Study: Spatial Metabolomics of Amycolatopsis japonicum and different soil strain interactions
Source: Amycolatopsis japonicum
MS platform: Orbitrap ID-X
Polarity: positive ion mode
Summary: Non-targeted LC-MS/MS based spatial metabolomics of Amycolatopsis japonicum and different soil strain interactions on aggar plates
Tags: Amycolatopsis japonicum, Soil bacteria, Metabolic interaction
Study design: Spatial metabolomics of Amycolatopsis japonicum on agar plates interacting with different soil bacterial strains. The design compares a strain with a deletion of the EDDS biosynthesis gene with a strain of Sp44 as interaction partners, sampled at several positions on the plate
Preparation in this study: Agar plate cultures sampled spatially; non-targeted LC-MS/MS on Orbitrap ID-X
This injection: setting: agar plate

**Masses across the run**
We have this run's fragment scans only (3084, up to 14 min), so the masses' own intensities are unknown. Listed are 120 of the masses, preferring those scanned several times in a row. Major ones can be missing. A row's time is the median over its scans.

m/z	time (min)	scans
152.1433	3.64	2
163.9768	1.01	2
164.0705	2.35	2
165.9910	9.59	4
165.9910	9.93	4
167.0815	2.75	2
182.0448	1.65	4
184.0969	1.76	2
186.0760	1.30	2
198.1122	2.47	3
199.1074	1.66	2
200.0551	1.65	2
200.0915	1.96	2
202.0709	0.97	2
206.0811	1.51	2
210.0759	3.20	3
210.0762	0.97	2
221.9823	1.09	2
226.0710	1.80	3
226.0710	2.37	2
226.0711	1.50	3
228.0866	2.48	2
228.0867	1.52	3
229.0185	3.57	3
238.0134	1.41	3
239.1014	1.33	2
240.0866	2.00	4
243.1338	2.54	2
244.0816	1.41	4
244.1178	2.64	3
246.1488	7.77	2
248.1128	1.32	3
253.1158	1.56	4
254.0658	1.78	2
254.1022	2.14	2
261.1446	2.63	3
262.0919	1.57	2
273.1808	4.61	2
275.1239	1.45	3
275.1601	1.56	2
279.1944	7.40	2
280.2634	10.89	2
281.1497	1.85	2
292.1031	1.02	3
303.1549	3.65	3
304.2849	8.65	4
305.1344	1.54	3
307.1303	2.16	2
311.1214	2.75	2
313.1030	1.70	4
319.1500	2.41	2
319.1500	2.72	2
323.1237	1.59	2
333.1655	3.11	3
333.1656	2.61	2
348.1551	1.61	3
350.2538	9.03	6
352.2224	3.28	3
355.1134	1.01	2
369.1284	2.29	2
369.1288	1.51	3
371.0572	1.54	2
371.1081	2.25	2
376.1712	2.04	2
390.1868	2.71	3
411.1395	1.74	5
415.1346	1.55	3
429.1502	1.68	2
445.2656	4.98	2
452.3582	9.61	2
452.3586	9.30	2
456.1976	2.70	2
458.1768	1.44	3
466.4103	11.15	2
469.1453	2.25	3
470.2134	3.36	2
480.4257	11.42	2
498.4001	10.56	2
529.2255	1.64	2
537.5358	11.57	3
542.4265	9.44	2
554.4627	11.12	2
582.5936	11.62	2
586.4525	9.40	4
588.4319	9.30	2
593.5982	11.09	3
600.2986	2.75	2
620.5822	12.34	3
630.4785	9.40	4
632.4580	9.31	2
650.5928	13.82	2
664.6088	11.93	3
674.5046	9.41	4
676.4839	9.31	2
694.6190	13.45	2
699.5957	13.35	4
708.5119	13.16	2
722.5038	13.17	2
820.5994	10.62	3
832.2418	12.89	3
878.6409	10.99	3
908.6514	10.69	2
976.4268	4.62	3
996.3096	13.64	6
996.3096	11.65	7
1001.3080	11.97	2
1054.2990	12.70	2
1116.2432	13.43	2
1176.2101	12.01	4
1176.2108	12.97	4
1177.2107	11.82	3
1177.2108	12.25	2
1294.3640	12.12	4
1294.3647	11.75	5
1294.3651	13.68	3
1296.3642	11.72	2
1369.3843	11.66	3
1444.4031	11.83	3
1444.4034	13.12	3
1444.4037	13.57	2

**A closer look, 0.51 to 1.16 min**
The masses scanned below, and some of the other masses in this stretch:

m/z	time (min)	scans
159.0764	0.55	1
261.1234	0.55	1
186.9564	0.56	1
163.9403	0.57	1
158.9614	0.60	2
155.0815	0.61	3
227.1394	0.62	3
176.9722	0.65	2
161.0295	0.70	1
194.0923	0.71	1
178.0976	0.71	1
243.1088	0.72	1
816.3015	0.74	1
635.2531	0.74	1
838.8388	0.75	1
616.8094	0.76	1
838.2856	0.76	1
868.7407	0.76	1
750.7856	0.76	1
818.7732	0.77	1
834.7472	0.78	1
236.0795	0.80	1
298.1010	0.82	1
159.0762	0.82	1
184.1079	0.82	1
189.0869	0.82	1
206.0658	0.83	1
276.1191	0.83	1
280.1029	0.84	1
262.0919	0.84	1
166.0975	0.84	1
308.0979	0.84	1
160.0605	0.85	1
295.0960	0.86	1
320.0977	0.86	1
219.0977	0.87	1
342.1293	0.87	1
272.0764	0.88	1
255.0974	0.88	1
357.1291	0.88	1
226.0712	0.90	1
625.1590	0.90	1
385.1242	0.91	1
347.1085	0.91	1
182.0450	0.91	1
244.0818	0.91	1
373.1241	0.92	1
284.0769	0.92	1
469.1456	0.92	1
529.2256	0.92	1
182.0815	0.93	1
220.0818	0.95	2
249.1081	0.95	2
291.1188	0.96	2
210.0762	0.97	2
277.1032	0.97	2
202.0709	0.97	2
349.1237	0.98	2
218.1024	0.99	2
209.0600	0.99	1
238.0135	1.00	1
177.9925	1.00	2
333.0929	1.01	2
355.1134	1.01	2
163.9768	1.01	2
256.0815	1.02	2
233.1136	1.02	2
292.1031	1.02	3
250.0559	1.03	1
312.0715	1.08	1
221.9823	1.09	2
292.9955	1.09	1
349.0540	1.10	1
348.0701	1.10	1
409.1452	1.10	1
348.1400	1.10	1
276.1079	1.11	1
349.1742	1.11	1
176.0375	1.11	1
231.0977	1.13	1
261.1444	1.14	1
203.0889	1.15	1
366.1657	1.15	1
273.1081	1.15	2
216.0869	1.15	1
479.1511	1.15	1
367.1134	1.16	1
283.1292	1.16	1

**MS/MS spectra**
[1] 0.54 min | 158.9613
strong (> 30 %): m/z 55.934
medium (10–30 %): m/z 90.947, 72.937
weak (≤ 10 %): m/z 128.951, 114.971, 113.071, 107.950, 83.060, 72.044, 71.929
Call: Reads as salt cluster ion.

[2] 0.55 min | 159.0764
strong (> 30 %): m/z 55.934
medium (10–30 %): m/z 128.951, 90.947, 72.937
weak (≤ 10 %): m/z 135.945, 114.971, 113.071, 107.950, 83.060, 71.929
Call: Tentative composition C6H11N2O3+. Much of the strong signal is not assigned to this ion.

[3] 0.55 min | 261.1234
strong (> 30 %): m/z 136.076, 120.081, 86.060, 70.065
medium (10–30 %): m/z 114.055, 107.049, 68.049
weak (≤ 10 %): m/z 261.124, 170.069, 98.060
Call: The ion is C14H17N2O3+. Likely class: Carboxylic acids and derivatives.
Assigned peaks:
68.049 C4H6N+
70.065 C4H8N+
86.060 C4H8NO+
98.060 C5H8NO+
107.049 C7H7O+
114.055 C5H8NO2+
120.081 C8H10N+
136.076 C8H10NO+
261.124 C14H17N2O3+ (precursor)

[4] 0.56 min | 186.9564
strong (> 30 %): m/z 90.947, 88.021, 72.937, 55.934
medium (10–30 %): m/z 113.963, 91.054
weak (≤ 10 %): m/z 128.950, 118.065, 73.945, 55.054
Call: Reads as inorganic or metal-containing ion.

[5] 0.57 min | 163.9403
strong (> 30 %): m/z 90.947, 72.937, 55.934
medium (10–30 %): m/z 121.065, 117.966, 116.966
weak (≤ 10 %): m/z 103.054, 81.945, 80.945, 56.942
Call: Reads as inorganic or metal-containing ion.

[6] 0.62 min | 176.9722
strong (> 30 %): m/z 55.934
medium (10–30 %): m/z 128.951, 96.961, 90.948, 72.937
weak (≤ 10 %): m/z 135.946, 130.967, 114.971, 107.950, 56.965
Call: Reads as inorganic or metal-containing ion.

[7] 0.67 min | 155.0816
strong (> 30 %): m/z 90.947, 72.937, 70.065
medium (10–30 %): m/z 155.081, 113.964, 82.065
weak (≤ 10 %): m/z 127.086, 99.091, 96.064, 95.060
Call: Tentative composition C7H11N2O2+. Much of the strong signal is not assigned to this ion.

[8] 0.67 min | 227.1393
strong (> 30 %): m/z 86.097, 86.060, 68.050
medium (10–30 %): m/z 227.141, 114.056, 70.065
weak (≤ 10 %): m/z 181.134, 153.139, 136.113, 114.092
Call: Formula C11H18N2O3, ion [M+H]+. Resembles cyclo(L-Leu-L-4-Hyp) (CC(C)CC1NC(=O)C2CC(O)CN2C1=O) but not peak for peak; possibly an isomer. (Organic acids and derivatives / Carboxylic acids and derivatives).
Assigned peaks:
68.050 C4H6N+
70.065 C4H8N+
86.060 C4H8NO+
86.097 C5H12N+
114.056 C5H8NO2+
114.092 C6H12NO+
181.134 C10H17N2O+
227.141 C11H19N2O3+ (precursor)

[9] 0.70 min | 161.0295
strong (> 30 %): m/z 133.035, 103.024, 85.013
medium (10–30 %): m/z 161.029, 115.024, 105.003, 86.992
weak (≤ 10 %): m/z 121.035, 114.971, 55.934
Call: Reads as magnesium adduct ion (MgC4H9O5+).

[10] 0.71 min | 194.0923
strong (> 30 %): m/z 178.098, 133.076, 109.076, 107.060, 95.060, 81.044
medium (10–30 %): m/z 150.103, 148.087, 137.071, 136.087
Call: The ion is C9H12N3O2+. A better scan would help confirm this.
Assigned peaks:
81.044 C4H5N2+
95.060 C5H7N2+
107.060 C6H7N2+
109.076 C6H9N2+
133.076 C8H9N2+
136.087 C7H10N3+
137.071 C7H9N2O+
148.087 C8H10N3+
150.103 C8H12N3+

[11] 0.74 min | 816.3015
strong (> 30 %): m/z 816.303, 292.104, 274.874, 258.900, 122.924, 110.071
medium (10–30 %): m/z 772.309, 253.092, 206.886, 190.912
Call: Mass differences fit CO2 to 772.309. Low-mass fragments fit 110.071 C5H8N3+.

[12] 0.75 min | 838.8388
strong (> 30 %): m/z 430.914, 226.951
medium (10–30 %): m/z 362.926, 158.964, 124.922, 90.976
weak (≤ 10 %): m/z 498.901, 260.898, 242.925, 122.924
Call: Reads as salt cluster ion.

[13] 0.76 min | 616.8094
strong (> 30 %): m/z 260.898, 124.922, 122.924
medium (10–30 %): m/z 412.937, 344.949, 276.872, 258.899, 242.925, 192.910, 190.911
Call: Reads as inorganic or metal-containing ion.

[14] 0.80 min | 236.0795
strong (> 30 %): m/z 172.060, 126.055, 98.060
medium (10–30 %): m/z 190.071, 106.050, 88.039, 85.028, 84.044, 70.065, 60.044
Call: Low-mass fragments fit 126.055 C6H8NO2+, 106.050 C3H8NO3+, 98.060 C5H8NO+, 88.039 C3H6NO2+, 85.028 C4H5O2+, 84.044 C4H6NO+, 70.065 C4H8N+, 60.044 C2H6NO+.

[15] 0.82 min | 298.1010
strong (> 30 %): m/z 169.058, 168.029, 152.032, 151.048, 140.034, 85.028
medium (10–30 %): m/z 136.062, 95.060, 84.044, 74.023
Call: [M+Na]+ of C10H17N3O6; best candidate, uncertain: gamma-Glutamylglutamine, NC(=O)CCC(NC(=O)CCC(N)C(=O)O)C(=O)O. Likely class: Carboxylic acids and derivatives. This ion alone may not settle the call.
Assigned peaks:
74.023 C2H4NO2+
84.044 C4H6NO+
85.028 C4H5O2+
95.060 C5H7N2+
140.034 C6H6NO3+
151.048 C5H8N2NaO2+
152.032 C5H7NNaO3+
168.029 C7H6NO4+
169.058 C5H10N2NaO3+

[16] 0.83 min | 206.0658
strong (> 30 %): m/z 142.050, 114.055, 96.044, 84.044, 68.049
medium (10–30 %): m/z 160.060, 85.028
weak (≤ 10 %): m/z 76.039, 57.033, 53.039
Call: Ion C7H12NO6+, likely [M+H]+ of C7H11NO6; structure open. Likely class: Carboxylic acids and derivatives.
Assigned peaks:
68.049 C4H6N+
84.044 C4H6NO+
85.028 C4H5O2+
96.044 C5H6NO+
114.055 C5H8NO2+
142.050 C6H8NO3+
160.060 C6H10NO4+
Chance of each structure for C7H11NO6 [M+H]+:
2-(carboxymethylamino)pentanedioic acid, O=C(O)CCC(NCC(=O)O)C(=O)O 49%
none of these 51%

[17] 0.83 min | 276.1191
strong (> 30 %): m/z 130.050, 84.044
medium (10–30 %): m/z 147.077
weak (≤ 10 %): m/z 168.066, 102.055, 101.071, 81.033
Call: Comes out with scan 15, and together they fit one molecule, C10H17N3O6, as [M+Na]+ there and [M+H]+ here. [M+H]+, C10H17N3O6, C(=O)(O)C(CCC(N)=O)NC(=O)CCC(N)C(=O)O, gamma-Glutamylglutamine [level 2] Ambiguous: Glu-Gln (N=C(O)CCC(N=C(O)C(N)CCC(=O)O)C(=O)O) fits too. (Organic acids and derivatives / Carboxylic acids and derivatives).
Assigned peaks:
84.044 C4H6NO+
101.071 C4H9N2O+
130.050 C5H8NO3+
147.077 C5H11N2O3+
168.066 C8H10NO3+

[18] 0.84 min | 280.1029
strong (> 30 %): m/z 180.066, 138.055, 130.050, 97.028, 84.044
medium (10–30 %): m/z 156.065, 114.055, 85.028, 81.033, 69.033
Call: Ion C10H18NO8+, likely [M+H]+ of C10H17NO8; structure open. Likely class: Carboxylic acids and derivatives.
Assigned peaks:
69.033 C4H5O+
81.033 C5H5O+
84.044 C4H6NO+
85.028 C4H5O2+
97.028 C5H5O2+
114.055 C5H8NO2+
130.050 C5H8NO3+
138.055 C7H8NO2+
156.065 C7H10NO3+
180.066 C9H10NO3+

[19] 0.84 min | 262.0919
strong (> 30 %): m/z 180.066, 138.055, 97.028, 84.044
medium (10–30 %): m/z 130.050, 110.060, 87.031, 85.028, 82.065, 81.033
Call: Elutes with scan 18, and together they fit one molecule, C10H17NO8, as [M+H]+ there and [M+H-H2O]+ here. So this ion is probably C10H16NO7+.
Assigned peaks:
81.033 C5H5O+
82.065 C5H8N+
84.044 C4H6NO+
85.028 C4H5O2+
97.028 C5H5O2+
110.060 C6H8NO+
130.050 C5H8NO3+
138.055 C7H8NO2+
180.066 C9H10NO3+
Chance of each structure for C10H15NO7 [M+H]+:
O=C(O)C1CCC(=O)N1CC1(O)OCC(O)C1O (in silico) 7%
O=C(O)CCC(C(=O)O)N1CC(O)CC1C(=O)O 7%
O=C(O)C1CCC(=O)N1CC1OC(O)C(O)C1O (in silico) 3%
none of these 83%

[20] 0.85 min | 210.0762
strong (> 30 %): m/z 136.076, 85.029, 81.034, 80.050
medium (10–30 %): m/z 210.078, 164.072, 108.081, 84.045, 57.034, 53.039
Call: The ion is C10H12NO4+.
Assigned peaks:
53.039 C4H5+
57.034 C3H5O+
80.050 C5H6N+
81.034 C5H5O+
84.045 C4H6NO+
85.029 C4H5O2+
108.081 C7H10N+
210.078 C10H12NO4+ (precursor)

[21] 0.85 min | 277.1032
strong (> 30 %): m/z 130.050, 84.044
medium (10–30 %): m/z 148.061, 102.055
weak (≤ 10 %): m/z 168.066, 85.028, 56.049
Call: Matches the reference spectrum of .gamma.-Glutamyl-L-glutamic Acid. Formula C10H16N2O7, ion [M+H]+, structure C(CC(NC(=O)CCC(N)C(=O)O)C(=O)O)C(=O)O. Belongs to Organic acids and derivatives > Carboxylic acids and derivatives.
Assigned peaks:
56.049 C3H6N+
84.044 C4H6NO+
85.028 C4H5O2+
102.055 C4H8NO2+ from *CCC(N)C(=O)O
130.050 C5H8NO3+ from *C(=O)CCC(N)C(=O)O
148.061 C5H10NO4+ from *NC(CCC(=O)O)C(=O)O
168.066 C8H10NO3+

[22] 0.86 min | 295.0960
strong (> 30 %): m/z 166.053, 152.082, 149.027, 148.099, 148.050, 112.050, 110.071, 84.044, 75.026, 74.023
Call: Ion C10H19N2O6S+, likely [M+H]+ of C10H18N2O6S; structure open. Likely class: Carboxylic acids and derivatives. A better scan would help confirm this.
Assigned peaks:
74.023 C2H4NO2+
75.026 C3H7S+
84.044 C4H6NO+
148.099 C9H12N2+•
149.027 C5H9O3S+
166.053 C5H12NO3S+
Chance of each structure for C10H18N2O6S [M+H]+:
gamma-Glutamyl-methionine sulfoxide, C[S+]([O-])CCC(NC(=O)CCC(N)C(=O)O)C(=O)O 44%
C[S+]([O-])CCC(NC(=O)C(N)CCC(=O)O)C(=O)O 3%
none of these 53%

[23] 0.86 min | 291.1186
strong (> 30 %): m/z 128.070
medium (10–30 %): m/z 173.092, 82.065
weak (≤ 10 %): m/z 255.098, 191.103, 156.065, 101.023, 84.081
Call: [M+H]+ of C11H18N2O7; best candidate, uncertain: N-succinyl-LL-2,6-diaminopimelic acid, NC(CCCC(NC(=O)CCC(=O)O)C(=O)O)C(=O)O. Likely class: Carboxylic acids and derivatives.
Assigned peaks:
82.065 C5H8N+
101.023 C4H5O3+
128.070 C6H10NO2+
173.092 C7H13N2O3+
Chance of each structure for C11H18N2O7 [M+H]+:
N-succinyl-LL-2,6-diaminopimelic acid, NC(CCCC(NC(=O)CCC(=O)O)C(=O)O)C(=O)O 68%
none of these 32%

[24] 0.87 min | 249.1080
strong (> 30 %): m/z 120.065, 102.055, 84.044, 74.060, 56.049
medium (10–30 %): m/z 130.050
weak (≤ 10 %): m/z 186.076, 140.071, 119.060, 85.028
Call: [M+H]+ of C9H16N2O6, probably gamma-glutamylthreonine, CC(O)C(NC(=O)CCC(N)C(=O)O)C(=O)O. Likely class: Carboxylic acids and derivatives.
Assigned peaks:
56.049 C3H6N+
74.060 C3H8NO+
84.044 C4H6NO+
102.055 C4H8NO2+ from *CCC(N)C(=O)O
119.060 C7H7N2+
120.065 C4H10NO3+ from *NC(C(=O)O)C(C)O
130.050 C5H8NO3+ from *C(=O)CCC(N)C(=O)O
140.071 C7H10NO2+
186.076 C8H12NO4+
Chance of each structure for C9H16N2O6 [M+H]+:
gamma-glutamylthreonine, CC(O)C(NC(=O)CCC(N)C(=O)O)C(=O)O 77%
none of these 23%

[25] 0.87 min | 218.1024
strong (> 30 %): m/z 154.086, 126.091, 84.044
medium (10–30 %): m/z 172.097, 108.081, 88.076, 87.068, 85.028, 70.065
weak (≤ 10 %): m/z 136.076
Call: Ion C9H16NO5+, likely [M+H]+ of C9H15NO5; structure open. Likely class: Carboxylic acids and derivatives.
Assigned peaks:
70.065 C4H8N+
84.044 C4H6NO+
85.028 C4H5O2+
88.076 C4H10NO+
108.081 C7H10N+
126.091 C7H12NO+
136.076 C8H10NO+
154.086 C8H12NO2+
172.097 C8H14NO3+
Chance of each structure for C9H15NO5 [M+H]+:
CC(=O)C(C)NC(CCC(=O)O)C(=O)O (in silico) 18%
none of these 82%

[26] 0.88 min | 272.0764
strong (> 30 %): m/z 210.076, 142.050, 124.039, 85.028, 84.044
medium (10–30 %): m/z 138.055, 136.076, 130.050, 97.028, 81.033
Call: Ion C11H14NO7+, likely [M+H]+ of C11H13NO7; structure open.
Assigned peaks:
81.033 C5H5O+
84.044 C4H6NO+
85.028 C4H5O2+
97.028 C5H5O2+
124.039 C6H6NO2+
130.050 C5H8NO3+
136.076 C8H10NO+
138.055 C7H8NO2+
142.050 C6H8NO3+
210.076 C10H12NO4+
Chance of each structure for C11H13NO7 [M+H]+:
O=C(O)CCC(NC=C1C(=O)CCOC1=O)C(=O)O (in silico) 13%
O=C(O)CCC(C(=O)O)N1C(=O)C2CCC(O2)C1=O 5%
none of these 82%

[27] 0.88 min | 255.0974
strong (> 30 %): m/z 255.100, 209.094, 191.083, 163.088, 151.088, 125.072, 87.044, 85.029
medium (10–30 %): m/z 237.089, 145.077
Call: Low-mass fragments fit 87.044 C4H7O2+, 85.029 C4H5O2+.

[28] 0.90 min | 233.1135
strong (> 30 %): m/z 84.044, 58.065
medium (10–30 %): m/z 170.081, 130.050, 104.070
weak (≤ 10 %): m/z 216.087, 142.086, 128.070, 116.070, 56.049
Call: [M+H]+ of C9H16N2O5, probably gamma-Glutamyl-2-aminobutyric acid, CCC(NC(=O)CCC(N)C(=O)O)C(=O)O. Likely class: Carboxylic acids and derivatives.
Assigned peaks:
56.049 C3H6N+
58.065 C3H8N+
84.044 C4H6NO+
104.070 C4H10NO2+
130.050 C5H8NO3+
142.086 C7H12NO2+
170.081 C8H12NO3+
Chance of each structure for C9H16N2O5 [M+H]+:
gamma-Glutamyl-2-aminobutyric acid, CCC(NC(=O)CCC(N)C(=O)O)C(=O)O 83%
none of these 17%

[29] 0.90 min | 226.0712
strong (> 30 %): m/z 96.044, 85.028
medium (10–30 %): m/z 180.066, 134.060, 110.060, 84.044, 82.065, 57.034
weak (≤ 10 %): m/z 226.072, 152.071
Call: The ion is C10H12NO5+.
Assigned peaks:
57.034 C3H5O+
82.065 C5H8N+
84.044 C4H6NO+
85.028 C4H5O2+
96.044 C5H6NO+
110.060 C6H8NO+
134.060 C8H8NO+
152.071 C8H10NO2+
180.066 C9H10NO3+
226.072 C10H12NO5+ (precursor)

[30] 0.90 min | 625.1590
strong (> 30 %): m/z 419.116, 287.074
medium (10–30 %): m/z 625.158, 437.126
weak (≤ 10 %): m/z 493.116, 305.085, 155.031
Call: Ion C22H34NaO19+, likely [M+Na]+ of C22H34O19; structure open. Likely class: Organooxygen compounds.
Assigned peaks:
287.074 C10H16NaO8+
305.085 C12H17O9+
419.116 C15H24NaO12+
437.126 C15H26NaO13+
625.158 C22H34NaO19+ (precursor)
Chance of each structure for C22H34O19 [M+Na]+:
Ribocitrin, O=C(O)CCC(CC(=O)O)(OC1OC(CO)C(OC2OC(CO)C(O)C2OC2OC(CO)C(O)C2O)C1O)C(=O)O 46%
O=C(O)CCC(CC(=O)O)(OC1OC(CO)C(OC2OC(CO)C(O)C2O)C1OC1OC(CO)C(O)C1O)C(=O)O 18%
none of these 36%

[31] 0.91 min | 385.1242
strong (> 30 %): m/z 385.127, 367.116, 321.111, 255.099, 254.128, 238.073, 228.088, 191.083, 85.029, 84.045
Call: Low-mass fragments fit 85.029 C4H5O2+, 84.045 C4H6NO+.

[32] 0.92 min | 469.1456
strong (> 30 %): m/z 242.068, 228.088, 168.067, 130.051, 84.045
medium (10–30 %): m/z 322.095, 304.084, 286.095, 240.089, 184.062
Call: Low-mass fragments fit 84.045 C4H6NO+.

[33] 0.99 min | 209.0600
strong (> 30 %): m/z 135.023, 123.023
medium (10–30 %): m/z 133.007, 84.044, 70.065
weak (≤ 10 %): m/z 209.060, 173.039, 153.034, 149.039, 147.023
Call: Low-mass fragments fit 84.044 C4H6NO+, 70.065 C4H8N+.

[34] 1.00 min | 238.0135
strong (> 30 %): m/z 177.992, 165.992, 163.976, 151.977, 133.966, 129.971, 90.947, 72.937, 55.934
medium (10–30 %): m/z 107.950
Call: Reads as inorganic or metal-containing ion.

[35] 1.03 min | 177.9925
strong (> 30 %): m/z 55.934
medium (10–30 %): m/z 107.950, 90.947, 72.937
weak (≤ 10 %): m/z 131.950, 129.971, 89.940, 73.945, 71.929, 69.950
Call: Reads as inorganic or metal-containing ion.

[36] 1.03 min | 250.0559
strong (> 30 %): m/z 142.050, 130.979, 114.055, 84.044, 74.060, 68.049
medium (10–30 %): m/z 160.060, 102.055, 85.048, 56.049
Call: Tentative composition C8H12NO8+. Likely class: Carboxylic acids and derivatives.
Assigned peaks:
56.049 C3H6N+
68.049 C4H6N+
74.060 C3H8NO+
84.044 C4H6NO+
102.055 C4H8NO2+
114.055 C5H8NO2+
142.050 C6H8NO3+
160.060 C6H10NO4+

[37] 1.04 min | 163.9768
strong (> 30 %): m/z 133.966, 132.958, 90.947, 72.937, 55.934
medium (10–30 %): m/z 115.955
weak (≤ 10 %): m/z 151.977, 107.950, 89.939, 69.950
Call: Reads as inorganic or metal-containing ion.

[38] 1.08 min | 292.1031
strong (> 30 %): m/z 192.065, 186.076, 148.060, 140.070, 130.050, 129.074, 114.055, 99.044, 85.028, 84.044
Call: [M+H]+ of C11H17NO8; probably O=C(O)CCCC(NC(CCC(=O)O)C(=O)O)C(=O)O or a near isomer. Likely class: Carboxylic acids and derivatives.
Assigned peaks:
84.044 C4H6NO+
85.028 C4H5O2+
99.044 C5H7O2+
114.055 C5H8NO2+
130.050 C5H8NO3+
140.070 C7H10NO2+
148.060 C5H10NO4+
186.076 C8H12NO4+
192.065 C10H10NO3+
Chance of each structure for C11H17NO8 [M+H]+:
O=C(O)CCCC(NC(CCC(=O)O)C(=O)O)C(=O)O 37%
none of these 63%

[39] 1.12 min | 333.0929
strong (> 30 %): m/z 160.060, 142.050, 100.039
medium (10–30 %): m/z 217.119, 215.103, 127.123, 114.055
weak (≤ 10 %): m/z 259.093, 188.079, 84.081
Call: Ion C12H17N2O9+, likely [M+H]+ of C12H16N2O9; structure open.
Assigned peaks:
84.081 C5H10N+
100.039 C4H6NO2+
114.055 C5H8NO2+
142.050 C6H8NO3+
160.060 C6H10NO4+
215.103 C9H15N2O4+
217.119 C9H17N2O4+
259.093 C10H15N2O6+
Chance of each structure for C12H16N2O9 [M+H]+:
O=C(O)CC(C(=O)O)N1CCN(C(CC(=O)O)C(=O)O)C(=O)C1 (in silico) 20%
none of these 80%

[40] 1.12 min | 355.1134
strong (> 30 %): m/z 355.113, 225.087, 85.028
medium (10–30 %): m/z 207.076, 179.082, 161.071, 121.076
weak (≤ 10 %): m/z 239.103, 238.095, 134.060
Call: Ion C15H19N2O8+; neutral C15H18N2O8, RDBE 8; structure open.
Assigned peaks:
85.028 C4H5O2+
121.076 C7H9N2+
134.060 C8H8NO+
161.071 C9H9N2O+
179.082 C9H11N2O2+
207.076 C10H11N2O3+
225.087 C10H13N2O4+
239.103 C11H15N2O4+
355.113 C15H19N2O8+ (precursor)

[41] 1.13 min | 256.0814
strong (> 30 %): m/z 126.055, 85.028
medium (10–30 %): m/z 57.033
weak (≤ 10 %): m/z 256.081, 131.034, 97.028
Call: The ion is C11H14NO6+.
Assigned peaks:
57.033 C3H5O+
85.028 C4H5O2+
126.055 C6H8NO2+
131.034 C5H7O4+
256.081 C11H14NO6+ (precursor)

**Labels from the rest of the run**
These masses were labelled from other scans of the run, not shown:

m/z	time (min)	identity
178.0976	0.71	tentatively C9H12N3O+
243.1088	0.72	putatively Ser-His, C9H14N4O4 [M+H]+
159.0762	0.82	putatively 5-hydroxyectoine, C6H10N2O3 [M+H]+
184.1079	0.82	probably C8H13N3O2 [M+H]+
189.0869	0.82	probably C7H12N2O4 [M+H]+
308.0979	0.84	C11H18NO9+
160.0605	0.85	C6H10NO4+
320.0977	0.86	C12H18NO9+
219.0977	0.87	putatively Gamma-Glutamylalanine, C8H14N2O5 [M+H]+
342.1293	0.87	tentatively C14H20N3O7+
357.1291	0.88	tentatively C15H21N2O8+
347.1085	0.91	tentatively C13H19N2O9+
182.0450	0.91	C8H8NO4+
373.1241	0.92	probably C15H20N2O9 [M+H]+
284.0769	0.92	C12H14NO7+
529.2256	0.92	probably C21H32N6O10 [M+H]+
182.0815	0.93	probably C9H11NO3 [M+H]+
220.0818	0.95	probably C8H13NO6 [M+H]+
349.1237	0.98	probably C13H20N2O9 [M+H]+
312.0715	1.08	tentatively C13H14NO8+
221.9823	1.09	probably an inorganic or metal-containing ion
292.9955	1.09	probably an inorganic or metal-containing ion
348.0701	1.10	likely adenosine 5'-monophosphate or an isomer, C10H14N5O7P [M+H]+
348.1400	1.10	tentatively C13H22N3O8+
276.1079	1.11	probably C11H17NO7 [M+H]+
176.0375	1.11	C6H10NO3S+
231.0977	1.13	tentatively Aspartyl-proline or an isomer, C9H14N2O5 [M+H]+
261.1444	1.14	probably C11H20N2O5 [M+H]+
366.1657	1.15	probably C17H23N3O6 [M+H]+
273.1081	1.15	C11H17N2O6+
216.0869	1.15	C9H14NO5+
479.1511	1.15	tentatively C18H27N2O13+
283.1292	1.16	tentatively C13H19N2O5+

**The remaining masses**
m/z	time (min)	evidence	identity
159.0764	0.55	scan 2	tentatively C6H11N2O3+ (the spectrum may be mixed)
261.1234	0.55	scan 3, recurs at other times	C14H17N2O3+ (perhaps background, or a peak's tail)
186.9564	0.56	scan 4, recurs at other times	probably an inorganic or metal-containing ion (perhaps background, or a peak's tail)
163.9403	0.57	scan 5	probably an inorganic or metal-containing ion
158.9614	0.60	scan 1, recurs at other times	probably a salt cluster ion (perhaps background, or a peak's tail)
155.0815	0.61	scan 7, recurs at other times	tentatively C7H11N2O2+ (the spectrum may be mixed) (perhaps background, or a peak's tail)
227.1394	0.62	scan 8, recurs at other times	tentatively cyclo(L-Leu-L-4-Hyp) or an isomer, C11H18N2O3 [M+H]+ (perhaps background, or a peak's tail)
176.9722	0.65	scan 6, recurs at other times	probably an inorganic or metal-containing ion (perhaps background, or a peak's tail)
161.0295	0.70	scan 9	probably a magnesium adduct ion
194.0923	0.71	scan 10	probably C9H12N3O2+
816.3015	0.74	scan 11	unassigned
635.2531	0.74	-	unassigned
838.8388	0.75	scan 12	probably a salt cluster ion
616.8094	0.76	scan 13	probably an inorganic or metal-containing ion
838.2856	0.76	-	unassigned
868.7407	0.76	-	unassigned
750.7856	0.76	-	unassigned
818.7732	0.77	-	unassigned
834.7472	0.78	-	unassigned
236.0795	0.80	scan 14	unassigned
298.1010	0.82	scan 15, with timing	probably [M+Na]+ of the molecule that gives 276.1191 (putatively gamma-Glutamylglutamine or an isomer)
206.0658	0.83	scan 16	probably C7H11NO6 [M+H]+
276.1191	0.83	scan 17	putatively gamma-Glutamylglutamine or an isomer, C10H17N3O6 [M+H]+
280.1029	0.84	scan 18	probably C10H17NO8 [M+H]+
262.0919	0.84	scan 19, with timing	probably [M+H-H2O]+ of the molecule that gives 280.1029 (C10H17NO8)
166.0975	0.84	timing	probably [M+H-H2O]+ of the molecule that gives 184.1079 (C8H13N3O2)
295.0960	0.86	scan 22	probably C10H18N2O6S [M+H]+
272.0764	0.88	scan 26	probably C11H13NO7 [M+H]+
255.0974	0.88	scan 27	unassigned
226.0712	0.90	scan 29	C10H12NO5+
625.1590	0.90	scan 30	probably C22H34O19 [M+Na]+
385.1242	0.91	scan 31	unassigned
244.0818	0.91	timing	probably [M+H-2H2O]+ of the molecule that gives 280.1029 (C10H17NO8)
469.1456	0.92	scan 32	unassigned
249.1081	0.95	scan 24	likely gamma-glutamylthreonine, C9H16N2O6 [M+H]+
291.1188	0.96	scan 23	tentatively N-succinyl-LL-2,6-diaminopimelic acid, C11H18N2O7 [M+H]+
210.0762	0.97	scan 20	C10H12NO4+
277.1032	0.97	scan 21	putatively .gamma.-Glutamyl-L-glutamic Acid, C10H16N2O7 [M+H]+
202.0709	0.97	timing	probably [M+H-H2O]+ of the molecule that gives 220.0818 (C8H13NO6)
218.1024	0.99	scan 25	probably C9H15NO5 [M+H]+
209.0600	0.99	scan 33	unassigned
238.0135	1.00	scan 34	probably an inorganic or metal-containing ion
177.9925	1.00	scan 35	probably an inorganic or metal-containing ion
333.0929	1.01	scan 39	probably C12H16N2O9 [M+H]+
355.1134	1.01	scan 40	C15H19N2O8+
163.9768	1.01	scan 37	probably an inorganic or metal-containing ion
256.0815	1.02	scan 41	C11H14NO6+
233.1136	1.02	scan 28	likely gamma-Glutamyl-2-aminobutyric acid, C9H16N2O5 [M+H]+
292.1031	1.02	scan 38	likely O=C(O)CCCC(NC(CCC(=O)O)C(=O)O)C(=O)O or an isomer, C11H17NO8 [M+H]+
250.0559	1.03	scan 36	tentatively C8H12NO8+
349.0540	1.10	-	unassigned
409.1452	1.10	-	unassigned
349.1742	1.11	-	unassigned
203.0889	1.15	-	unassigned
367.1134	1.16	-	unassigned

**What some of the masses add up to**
- At 0.82 min, 2 masses probably come from one molecule, C8H13N3O2: 184.1079 [M+H]+ and 166.0975 [M+H-H2O]+.
- At 0.83 min, 2 masses probably come from one molecule, putatively gamma-Glutamylglutamine or an isomer (C10H17N3O6): 276.1191 [M+H]+ and 298.1010 [M+Na]+.
- At 0.84 min, 3 masses probably come from one molecule, C10H17NO8: 280.1029 [M+H]+, 262.0919 [M+H-H2O]+ and 244.0818 [M+H-2H2O]+.
- At 0.95 min, 2 masses probably come from one molecule, C8H13NO6: 220.0818 [M+H]+ and 202.0709 [M+H-H2O]+.